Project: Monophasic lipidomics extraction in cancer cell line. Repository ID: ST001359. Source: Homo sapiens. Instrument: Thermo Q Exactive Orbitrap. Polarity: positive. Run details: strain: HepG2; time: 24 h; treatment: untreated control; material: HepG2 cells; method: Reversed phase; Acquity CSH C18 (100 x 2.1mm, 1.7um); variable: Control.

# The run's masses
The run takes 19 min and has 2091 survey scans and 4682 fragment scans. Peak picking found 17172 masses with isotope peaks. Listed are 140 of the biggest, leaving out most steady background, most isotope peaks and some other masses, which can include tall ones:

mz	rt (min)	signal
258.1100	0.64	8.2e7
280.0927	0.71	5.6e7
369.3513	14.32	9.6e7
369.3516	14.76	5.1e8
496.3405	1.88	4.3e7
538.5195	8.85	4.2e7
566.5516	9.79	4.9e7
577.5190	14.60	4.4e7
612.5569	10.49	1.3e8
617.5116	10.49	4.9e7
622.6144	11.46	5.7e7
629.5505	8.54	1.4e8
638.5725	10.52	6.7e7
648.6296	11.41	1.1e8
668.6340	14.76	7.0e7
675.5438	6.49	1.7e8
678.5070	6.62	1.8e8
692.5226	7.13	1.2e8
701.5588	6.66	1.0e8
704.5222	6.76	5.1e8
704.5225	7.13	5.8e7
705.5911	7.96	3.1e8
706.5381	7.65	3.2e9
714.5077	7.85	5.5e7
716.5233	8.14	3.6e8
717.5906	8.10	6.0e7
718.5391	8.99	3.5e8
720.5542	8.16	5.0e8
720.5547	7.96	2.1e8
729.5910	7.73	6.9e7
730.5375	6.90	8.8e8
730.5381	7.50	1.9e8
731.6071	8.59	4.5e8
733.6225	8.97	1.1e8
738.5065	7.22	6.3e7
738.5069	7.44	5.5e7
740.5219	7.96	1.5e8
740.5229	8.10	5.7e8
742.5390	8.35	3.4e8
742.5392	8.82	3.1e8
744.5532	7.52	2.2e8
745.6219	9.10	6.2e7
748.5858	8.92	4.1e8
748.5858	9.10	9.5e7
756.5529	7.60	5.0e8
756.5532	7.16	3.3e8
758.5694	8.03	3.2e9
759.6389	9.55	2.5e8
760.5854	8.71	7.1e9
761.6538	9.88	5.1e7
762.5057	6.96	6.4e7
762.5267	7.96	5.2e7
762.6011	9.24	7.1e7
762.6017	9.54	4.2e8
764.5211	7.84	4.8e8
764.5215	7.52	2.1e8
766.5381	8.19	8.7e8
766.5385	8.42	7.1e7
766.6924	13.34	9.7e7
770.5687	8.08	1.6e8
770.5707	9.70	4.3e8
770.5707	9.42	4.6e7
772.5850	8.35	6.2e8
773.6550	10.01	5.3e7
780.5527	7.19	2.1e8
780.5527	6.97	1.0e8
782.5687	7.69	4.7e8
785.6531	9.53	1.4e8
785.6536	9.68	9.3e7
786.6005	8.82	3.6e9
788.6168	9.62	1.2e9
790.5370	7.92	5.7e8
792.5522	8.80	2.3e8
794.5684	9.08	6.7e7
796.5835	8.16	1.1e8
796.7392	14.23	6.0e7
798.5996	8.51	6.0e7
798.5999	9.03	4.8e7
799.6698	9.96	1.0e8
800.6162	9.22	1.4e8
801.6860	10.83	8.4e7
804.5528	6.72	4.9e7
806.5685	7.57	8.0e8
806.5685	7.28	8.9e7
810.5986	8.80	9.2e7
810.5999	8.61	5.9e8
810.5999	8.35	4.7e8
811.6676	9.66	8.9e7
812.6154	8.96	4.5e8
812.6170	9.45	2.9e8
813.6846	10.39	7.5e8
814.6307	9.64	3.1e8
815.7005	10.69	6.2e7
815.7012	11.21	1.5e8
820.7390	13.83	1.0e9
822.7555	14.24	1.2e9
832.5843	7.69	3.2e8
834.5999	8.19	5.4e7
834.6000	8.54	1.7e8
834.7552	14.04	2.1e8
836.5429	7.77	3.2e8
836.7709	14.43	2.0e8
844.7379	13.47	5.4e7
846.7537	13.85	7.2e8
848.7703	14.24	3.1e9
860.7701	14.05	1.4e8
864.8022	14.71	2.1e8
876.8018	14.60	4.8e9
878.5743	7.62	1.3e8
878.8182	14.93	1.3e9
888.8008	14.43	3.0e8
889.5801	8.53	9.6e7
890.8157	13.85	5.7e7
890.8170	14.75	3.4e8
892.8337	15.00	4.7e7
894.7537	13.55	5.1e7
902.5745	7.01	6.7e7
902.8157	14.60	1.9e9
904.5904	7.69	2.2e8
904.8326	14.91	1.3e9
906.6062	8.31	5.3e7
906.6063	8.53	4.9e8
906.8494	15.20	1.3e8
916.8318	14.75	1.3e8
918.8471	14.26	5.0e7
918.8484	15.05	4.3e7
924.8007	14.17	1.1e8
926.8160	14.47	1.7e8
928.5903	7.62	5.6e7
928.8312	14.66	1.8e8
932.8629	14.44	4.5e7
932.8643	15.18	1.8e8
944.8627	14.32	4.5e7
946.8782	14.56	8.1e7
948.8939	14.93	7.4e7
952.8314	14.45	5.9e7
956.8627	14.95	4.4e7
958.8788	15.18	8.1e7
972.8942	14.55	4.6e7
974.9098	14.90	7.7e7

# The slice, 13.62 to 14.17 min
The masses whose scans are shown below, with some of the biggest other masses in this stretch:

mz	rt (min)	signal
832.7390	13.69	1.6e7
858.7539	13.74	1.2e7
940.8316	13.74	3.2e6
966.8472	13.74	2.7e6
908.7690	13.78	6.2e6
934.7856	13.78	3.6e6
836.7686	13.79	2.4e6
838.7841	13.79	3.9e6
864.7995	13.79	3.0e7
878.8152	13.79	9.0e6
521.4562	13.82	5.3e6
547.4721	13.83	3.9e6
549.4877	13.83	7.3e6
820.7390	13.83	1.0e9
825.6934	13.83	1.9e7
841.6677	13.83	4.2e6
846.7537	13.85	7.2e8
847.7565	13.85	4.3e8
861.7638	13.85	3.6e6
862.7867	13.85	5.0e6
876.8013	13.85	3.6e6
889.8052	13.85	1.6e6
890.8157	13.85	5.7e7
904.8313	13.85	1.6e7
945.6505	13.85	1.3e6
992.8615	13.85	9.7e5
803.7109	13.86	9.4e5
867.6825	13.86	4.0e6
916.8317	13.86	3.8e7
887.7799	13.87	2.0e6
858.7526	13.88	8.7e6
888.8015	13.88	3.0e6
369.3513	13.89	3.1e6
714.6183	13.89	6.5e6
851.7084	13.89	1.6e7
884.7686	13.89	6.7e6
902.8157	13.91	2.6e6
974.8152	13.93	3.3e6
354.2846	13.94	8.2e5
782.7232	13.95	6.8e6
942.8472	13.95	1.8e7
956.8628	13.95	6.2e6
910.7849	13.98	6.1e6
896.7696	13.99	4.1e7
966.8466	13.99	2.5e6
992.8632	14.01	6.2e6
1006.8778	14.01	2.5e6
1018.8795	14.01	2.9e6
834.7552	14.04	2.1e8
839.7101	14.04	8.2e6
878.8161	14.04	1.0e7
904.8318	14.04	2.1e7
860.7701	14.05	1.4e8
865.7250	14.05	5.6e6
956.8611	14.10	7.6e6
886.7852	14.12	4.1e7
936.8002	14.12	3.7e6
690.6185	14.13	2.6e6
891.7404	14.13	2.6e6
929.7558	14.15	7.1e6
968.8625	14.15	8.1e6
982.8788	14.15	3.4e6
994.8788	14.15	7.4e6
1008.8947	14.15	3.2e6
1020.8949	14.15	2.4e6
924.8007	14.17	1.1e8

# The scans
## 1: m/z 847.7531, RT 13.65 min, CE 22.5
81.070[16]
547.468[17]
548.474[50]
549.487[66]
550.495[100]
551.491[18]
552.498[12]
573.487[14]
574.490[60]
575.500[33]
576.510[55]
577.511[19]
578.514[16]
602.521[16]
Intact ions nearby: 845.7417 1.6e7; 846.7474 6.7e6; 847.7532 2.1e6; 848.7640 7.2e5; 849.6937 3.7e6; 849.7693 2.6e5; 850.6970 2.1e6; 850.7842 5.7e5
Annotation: Fragments with one fitting formula: 81.070 C6H9+.

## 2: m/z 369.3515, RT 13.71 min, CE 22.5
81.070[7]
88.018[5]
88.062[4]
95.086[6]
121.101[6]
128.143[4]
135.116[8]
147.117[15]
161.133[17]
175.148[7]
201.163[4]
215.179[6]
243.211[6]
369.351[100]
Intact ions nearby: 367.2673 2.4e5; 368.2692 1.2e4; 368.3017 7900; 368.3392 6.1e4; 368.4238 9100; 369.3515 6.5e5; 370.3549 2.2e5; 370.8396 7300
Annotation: Composition C27H45+; not identified further. Likely class: Steroids and steroid derivatives.
Peak assignments:
81.070 C6H9+
95.086 C7H11+
121.101 C9H13+
135.116 C10H15+
147.117 C11H15+
161.133 C12H17+
175.148 C13H19+
201.163 C15H21+
215.179 C16H23+
243.211 C18H27+
369.351 precursor

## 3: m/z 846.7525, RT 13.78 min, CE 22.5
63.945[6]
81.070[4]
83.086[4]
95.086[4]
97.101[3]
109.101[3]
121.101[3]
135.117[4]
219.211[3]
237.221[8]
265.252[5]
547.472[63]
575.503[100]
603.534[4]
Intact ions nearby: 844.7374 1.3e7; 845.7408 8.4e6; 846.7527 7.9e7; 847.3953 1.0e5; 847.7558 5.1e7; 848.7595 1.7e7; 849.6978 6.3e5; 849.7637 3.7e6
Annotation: [M+NH4]+ of TG 50:3, C53H96O6 (rule-based lipid annotation).
Peak assignments:
81.070 C6H9+
95.086 C7H11+
237.221 C16H29O+
265.252 C18H33O+
547.472 C35H63O4+
575.503 C37H67O4+
603.534 C39H71O4+

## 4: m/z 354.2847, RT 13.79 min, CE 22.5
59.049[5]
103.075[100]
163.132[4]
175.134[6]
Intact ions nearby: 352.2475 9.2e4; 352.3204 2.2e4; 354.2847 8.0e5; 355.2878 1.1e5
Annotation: C17H40NO6+; most likely C17H36O6 as [M+NH4]+. No structure assigned.
Peak assignments:
59.049 C3H7O+
103.075 C5H11O2+
175.134 C9H19O3+
Ranked candidates for C17H36O6 [M+NH4]+:
CCCCOCCOCCOCOCCOCCOCCCC: 24%
other: 76%

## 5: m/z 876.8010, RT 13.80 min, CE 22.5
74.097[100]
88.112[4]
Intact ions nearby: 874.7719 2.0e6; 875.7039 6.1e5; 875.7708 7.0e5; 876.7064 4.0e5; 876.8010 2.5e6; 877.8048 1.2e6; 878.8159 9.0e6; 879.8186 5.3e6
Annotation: Composition C55H106NO6+; not identified further.

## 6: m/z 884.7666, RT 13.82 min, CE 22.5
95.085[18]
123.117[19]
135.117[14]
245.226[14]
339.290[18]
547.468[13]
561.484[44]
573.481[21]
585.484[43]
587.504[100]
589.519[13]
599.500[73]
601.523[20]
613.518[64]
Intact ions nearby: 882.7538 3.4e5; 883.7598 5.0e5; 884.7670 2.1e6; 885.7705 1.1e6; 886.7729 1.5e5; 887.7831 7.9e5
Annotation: C56H102NO6+; most likely C56H98O6 as [M+NH4]+. No structure assigned.
Peak assignments:
95.085 C7H11+
123.117 C9H15+
135.117 C10H15+
245.226 C18H29+
339.290 C21H39O3+
561.484 C36H65O4+
585.484 C38H65O4+
587.504 C38H67O4+
589.519 C38H69O4+
613.518 C40H69O4+

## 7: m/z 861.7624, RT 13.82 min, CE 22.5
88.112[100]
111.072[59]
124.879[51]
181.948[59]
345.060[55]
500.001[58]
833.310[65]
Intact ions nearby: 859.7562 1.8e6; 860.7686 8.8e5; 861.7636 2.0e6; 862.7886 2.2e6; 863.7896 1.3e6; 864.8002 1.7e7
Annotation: Ion formula probably C53H101N2O6+. This ion alone may not settle the call. Much of the strong signal is not assigned to this ion.

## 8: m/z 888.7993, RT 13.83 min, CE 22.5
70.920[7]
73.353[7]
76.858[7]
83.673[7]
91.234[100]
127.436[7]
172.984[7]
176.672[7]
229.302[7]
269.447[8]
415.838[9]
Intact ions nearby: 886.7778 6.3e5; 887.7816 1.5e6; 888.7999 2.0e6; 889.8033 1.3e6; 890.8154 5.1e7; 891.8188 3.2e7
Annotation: Ion formula probably C56H106NO6+. This scan alone may not settle the call. Much of the strong signal is not assigned to this ion.

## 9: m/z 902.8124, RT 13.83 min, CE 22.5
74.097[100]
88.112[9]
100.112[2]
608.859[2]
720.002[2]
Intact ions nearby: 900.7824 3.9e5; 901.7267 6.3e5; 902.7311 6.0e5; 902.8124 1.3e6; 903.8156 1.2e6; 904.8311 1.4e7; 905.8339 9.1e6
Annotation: Composition C57H108NO6+; not identified further.

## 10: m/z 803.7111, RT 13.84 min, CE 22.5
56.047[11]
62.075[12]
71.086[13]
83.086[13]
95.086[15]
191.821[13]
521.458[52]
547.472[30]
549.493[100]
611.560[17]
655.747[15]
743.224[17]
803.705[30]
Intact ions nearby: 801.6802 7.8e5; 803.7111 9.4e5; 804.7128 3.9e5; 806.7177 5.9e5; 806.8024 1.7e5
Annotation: Composition C51H95O6+; not identified further.

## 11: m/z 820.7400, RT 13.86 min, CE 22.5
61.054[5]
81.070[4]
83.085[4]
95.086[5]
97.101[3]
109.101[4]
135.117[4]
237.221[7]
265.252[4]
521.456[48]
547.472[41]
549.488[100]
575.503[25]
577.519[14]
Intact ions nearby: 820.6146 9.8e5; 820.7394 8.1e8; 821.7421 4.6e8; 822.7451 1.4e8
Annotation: Comes out with scan 10, and the two masses fit one molecule, C51H94O6, as [M+H]+ there and [M+NH4]+ here. Lipid: TG 48:2 (C51H94O6, [M+NH4]+). Only the total of carbons and double bonds is known.
Peak assignments:
95.086 C7H11+
237.221 C16H29O+
521.456 C33H61O4+
547.472 C35H63O4+
549.488 C35H65O4+
575.503 C37H67O4+
577.519 C37H69O4+

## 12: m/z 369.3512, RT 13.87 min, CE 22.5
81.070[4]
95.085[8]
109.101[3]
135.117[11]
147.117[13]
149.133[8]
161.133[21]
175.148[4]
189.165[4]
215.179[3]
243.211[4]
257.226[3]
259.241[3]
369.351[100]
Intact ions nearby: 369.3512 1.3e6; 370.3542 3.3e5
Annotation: Composition C27H45+; not identified further.
Peak assignments:
81.070 C6H9+
95.085 C7H11+
109.101 C8H13+
135.117 C10H15+
147.117 C11H15+
149.133 C11H17+
161.133 C12H17+
175.148 C13H19+
189.165 C14H21+
215.179 C16H23+
243.211 C18H27+
257.226 C19H29+
259.241 C19H31+
369.351 precursor

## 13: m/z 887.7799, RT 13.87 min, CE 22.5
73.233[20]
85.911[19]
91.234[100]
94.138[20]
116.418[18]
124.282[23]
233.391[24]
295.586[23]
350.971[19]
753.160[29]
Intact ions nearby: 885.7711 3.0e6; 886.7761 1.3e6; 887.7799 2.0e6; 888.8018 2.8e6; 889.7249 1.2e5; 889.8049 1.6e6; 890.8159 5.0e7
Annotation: Ion formula probably C55H103N2O6+. This ion alone may not settle the call. Much of the strong signal is not assigned to this ion.

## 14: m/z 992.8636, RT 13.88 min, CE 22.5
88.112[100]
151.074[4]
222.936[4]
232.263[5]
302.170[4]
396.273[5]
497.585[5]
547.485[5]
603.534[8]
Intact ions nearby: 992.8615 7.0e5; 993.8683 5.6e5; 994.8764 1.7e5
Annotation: Ion formula probably C64H114NO6+.
Peak assignments:
396.273 C22H38NO5+
547.485 C39H63O+
603.534 C39H71O4+

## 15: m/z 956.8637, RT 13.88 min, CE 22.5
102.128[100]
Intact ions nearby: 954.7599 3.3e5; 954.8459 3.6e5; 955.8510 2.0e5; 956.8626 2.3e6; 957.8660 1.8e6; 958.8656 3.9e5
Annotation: Ion formula probably C61H114NO6+. Likely class: Glycerolipids.

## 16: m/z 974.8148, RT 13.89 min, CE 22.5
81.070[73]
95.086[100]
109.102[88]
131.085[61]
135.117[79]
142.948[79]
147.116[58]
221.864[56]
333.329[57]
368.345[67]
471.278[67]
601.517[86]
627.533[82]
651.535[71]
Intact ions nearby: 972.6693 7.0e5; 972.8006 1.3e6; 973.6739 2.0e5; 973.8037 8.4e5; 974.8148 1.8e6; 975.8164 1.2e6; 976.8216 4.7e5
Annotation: Ion formula probably C63H108NO6+.
Peak assignments:
81.070 C6H9+
95.086 C7H11+
109.102 C8H13+
131.085 C10H11+
135.117 C10H15+
147.116 C11H15+
368.345 C27H44+•
471.278 C31H37NO3+•
601.517 C39H69O4+
627.533 C41H71O4+
651.535 C43H71O4+

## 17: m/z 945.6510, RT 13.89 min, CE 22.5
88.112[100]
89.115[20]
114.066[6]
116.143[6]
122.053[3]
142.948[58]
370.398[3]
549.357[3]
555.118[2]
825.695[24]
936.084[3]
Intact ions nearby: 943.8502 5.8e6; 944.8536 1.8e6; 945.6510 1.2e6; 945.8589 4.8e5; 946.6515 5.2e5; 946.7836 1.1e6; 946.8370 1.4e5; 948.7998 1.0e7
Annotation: Fragments with one fitting formula: 116.143 C7H18N+, 88.112 C5H14N+.

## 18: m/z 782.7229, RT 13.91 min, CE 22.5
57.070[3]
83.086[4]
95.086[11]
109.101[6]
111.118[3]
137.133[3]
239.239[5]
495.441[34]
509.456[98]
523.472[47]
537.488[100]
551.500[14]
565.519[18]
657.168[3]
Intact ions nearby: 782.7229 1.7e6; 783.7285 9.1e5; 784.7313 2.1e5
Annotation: [M+NH4]+ of TG 45:0, C48H92O6 (rule-based lipid annotation).
Peak assignments:
95.086 C7H11+
109.101 C8H13+
495.441 C31H59O4+
509.456 C32H61O4+
523.472 C33H63O4+
537.488 C34H65O4+
565.519 C36H69O4+

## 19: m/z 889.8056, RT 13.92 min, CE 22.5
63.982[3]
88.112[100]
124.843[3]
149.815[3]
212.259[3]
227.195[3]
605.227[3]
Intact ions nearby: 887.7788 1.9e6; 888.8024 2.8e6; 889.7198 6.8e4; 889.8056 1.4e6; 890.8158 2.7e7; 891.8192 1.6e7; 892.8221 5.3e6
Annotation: Ion formula probably C56H106NO6+. The selected precursor is its M+1 isotope peak.

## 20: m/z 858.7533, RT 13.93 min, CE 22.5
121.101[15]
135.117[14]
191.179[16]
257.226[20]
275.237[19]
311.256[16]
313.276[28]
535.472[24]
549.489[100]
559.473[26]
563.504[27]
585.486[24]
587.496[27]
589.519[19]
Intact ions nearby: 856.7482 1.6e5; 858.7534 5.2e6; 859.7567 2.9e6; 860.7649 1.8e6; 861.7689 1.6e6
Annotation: Composition C54H100NO6+; not identified further.
Peak assignments:
121.101 C9H13+
135.117 C10H15+
191.179 C14H23+
257.226 C19H29+
275.237 C19H31O+
311.256 C19H35O3+
313.276 C22H35N+•
535.472 C34H63O4+
549.489 C35H65O4+
559.473 C36H63O4+
563.504 C36H67O4+
585.486 C38H65O4+
589.519 C38H69O4+

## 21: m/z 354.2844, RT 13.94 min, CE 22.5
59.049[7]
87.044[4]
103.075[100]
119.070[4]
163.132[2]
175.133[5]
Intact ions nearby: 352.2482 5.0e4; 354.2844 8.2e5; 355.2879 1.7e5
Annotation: C17H40NO6+; most likely C17H36O6 as [M+NH4]+. No structure assigned. Likely class: Organooxygen compounds.
Peak assignments:
59.049 C3H7O+
87.044 C4H7O2+
103.075 C5H11O2+
119.070 C5H11O3+
175.133 C9H19O3+
Ranked candidates for C17H36O6 [M+NH4]+:
CCCCOCCOCCOCOCCOCCOCCCC: 24%
other: 76%

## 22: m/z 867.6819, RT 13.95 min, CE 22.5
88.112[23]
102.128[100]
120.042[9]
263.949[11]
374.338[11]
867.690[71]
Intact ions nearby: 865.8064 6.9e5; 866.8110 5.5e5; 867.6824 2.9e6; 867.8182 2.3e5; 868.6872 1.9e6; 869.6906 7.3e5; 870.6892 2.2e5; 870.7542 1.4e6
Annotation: Appears at about the same time as scan 3, and together they fit one molecule, C53H96O6, as [M+NH4]+ there and [M+K]+ here. That would make the ion C53H96KO6+.

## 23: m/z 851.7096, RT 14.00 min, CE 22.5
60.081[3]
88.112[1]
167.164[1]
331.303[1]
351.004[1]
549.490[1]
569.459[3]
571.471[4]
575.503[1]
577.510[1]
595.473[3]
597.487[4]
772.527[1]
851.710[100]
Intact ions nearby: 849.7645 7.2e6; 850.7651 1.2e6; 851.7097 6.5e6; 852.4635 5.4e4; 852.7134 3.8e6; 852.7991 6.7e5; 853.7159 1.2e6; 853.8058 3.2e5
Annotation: C53H96NaO6+; most likely C53H96O6 as [M+Na]+. No structure assigned. Likely class: Glycerolipids. This scan alone may not settle the call.
Peak assignments:
549.490 C35H65O4+
569.459 C37H61O4+
595.473 C37H64NaO4+
851.710 precursor

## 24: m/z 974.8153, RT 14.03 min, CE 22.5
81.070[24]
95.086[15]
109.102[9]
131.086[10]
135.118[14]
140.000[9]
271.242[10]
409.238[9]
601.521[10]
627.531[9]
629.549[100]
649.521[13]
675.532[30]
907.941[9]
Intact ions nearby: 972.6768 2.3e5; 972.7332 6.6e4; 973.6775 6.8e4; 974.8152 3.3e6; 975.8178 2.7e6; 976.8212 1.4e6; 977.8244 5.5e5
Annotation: [M+NH4]+ of TG 60:9, C63H104O6 (rule-based lipid annotation).
Peak assignments:
81.070 C6H9+
95.086 C7H11+
109.102 C8H13+
131.086 C10H11+
135.118 C10H15+
271.242 C20H31+
409.238 C26H33O4+
601.521 C39H69O4+
627.531 C41H71O4+
629.549 C41H73O4+
649.521 C43H69O4+
675.532 C45H71O4+

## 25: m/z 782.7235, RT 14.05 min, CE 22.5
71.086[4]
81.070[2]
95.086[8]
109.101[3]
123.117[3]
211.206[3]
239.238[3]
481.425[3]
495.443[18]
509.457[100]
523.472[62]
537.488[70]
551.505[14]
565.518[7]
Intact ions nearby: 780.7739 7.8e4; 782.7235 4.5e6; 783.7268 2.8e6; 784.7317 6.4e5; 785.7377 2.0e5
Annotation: Level 3: TG 45:0 | C48H92O6 | [M+NH4]+. Only the total of carbons and double bonds is known.
Peak assignments:
95.086 C7H11+
495.443 C31H59O4+
509.457 C32H61O4+
523.472 C33H63O4+
537.488 C34H65O4+
551.505 C35H67O4+
565.518 C36H69O4+

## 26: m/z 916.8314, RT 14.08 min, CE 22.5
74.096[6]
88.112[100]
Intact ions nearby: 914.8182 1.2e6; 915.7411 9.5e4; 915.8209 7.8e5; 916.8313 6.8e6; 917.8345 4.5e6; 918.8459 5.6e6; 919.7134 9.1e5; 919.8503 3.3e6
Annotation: Ion formula probably C58H110NO6+.

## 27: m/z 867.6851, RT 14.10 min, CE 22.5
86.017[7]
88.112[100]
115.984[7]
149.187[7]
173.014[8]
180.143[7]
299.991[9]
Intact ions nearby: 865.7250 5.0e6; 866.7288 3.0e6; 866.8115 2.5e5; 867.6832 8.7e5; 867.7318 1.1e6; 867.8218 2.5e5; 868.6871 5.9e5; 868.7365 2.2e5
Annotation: This mass peaks at the same time as that of scan 3, and together they fit one molecule, C53H96O6, as [M+NH4]+ there and [M+K]+ here. So this ion is probably C53H96KO6+.

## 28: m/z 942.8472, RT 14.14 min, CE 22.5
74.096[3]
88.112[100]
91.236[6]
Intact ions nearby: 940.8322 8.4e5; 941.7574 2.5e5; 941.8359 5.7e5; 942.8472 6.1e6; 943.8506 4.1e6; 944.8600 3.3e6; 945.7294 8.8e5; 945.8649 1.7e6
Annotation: Ion formula probably C60H112NO6+.

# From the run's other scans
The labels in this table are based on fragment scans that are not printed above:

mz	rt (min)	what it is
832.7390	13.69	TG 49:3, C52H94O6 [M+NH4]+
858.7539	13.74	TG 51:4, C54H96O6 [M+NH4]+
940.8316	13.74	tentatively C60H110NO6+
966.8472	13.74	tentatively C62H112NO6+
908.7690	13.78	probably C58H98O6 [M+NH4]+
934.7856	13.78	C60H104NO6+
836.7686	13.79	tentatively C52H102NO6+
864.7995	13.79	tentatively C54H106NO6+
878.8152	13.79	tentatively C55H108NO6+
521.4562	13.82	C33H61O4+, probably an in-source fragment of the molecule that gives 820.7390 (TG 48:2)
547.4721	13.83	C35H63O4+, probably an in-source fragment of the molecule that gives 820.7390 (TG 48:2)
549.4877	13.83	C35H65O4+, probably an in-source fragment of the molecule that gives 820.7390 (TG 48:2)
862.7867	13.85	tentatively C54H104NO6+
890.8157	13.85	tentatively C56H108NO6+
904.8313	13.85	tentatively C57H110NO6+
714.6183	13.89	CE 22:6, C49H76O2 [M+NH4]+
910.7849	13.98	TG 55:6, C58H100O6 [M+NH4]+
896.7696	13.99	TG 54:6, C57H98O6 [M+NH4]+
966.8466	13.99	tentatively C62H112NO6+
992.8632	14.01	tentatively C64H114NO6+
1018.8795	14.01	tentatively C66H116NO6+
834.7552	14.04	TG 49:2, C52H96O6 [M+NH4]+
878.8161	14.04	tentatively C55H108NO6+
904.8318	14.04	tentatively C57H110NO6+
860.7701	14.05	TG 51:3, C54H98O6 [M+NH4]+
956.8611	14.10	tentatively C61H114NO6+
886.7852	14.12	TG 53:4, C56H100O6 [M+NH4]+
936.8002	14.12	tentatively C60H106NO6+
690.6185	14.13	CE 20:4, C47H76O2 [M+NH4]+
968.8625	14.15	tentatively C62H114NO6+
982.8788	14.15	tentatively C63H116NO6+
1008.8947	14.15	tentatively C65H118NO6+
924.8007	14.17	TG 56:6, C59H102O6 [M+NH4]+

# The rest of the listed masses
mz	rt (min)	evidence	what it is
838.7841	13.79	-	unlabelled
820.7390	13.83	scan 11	TG 48:2, C51H94O6 [M+NH4]+
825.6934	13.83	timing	probably [M+Na]+ of the molecule that gives 820.7390 (TG 48:2)
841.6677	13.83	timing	probably [M+K]+ of the molecule that gives 820.7390 (TG 48:2)
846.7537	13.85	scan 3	TG 50:3, C53H96O6 [M+NH4]+
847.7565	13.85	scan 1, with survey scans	probably an isotope peak of 846.7537
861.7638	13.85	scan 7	tentatively C53H101N2O6+ (the spectrum may be mixed)
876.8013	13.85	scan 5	C55H106NO6+
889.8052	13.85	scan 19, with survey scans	probably an isotope peak of 888.8015
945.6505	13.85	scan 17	unlabelled
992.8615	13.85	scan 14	tentatively C64H114NO6+
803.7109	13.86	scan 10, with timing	probably [M+H]+ of the molecule that gives 820.7390 (TG 48:2)
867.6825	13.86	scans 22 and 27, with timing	probably [M+K]+ of the molecule that gives 846.7537 (TG 50:3)
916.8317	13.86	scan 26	tentatively C58H110NO6+
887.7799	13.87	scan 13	tentatively C55H103N2O6+ (the spectrum may be mixed)
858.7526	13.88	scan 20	C54H100NO6+
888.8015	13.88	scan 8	tentatively C56H106NO6+ (the spectrum may be mixed)
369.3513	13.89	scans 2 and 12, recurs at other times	C27H45+ (perhaps background, or a peak's tail)
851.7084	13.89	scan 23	probably C53H96O6 [M+Na]+
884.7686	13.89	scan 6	probably C56H98O6 [M+NH4]+
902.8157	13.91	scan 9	C57H108NO6+
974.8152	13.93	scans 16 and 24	TG 60:9, C63H104O6 [M+NH4]+
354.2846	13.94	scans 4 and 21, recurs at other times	probably C17H36O6 [M+NH4]+ (perhaps background, or a peak's tail)
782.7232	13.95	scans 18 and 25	TG 45:0, C48H92O6 [M+NH4]+
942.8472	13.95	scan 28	tentatively C60H112NO6+
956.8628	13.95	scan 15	tentatively C61H114NO6+
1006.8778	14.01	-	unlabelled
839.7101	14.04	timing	probably [M+Na]+ of the molecule that gives 834.7552 (TG 49:2)
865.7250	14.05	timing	probably [M+Na]+ of the molecule that gives 860.7701 (TG 51:3)
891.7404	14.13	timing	probably [M+Na]+ of the molecule that gives 886.7852 (TG 53:4)
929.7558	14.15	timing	probably [M+Na]+ of the molecule that gives 924.8007 (TG 56:6)
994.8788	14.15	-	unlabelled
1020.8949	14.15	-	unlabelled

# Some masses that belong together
- At 13.83 min, 7 masses probably come from one molecule, TG 48:2 (C51H94O6): 820.7390 [M+NH4]+, 803.7109 [M+H]+, 825.6934 [M+Na]+, 841.6677 [M+K]+, 521.4562 fragment, 547.4721 fragment and 549.4877 fragment.
- At 13.85 min, 2 masses probably come from one molecule, TG 50:3 (C53H96O6): 846.7537 [M+NH4]+ and 867.6825 [M+K]+.
- At 14.04 min, 2 masses probably come from one molecule, TG 49:2 (C52H96O6): 834.7552 [M+NH4]+ and 839.7101 [M+Na]+.
- At 14.05 min, 2 masses probably come from one molecule, TG 51:3 (C54H98O6): 860.7701 [M+NH4]+ and 865.7250 [M+Na]+.
- At 14.12 min, 2 masses probably come from one molecule, TG 53:4 (C56H100O6): 886.7852 [M+NH4]+ and 891.7404 [M+Na]+.
- At 14.17 min, 2 masses probably come from one molecule, TG 56:6 (C59H102O6): 924.8007 [M+NH4]+ and 929.7558 [M+Na]+.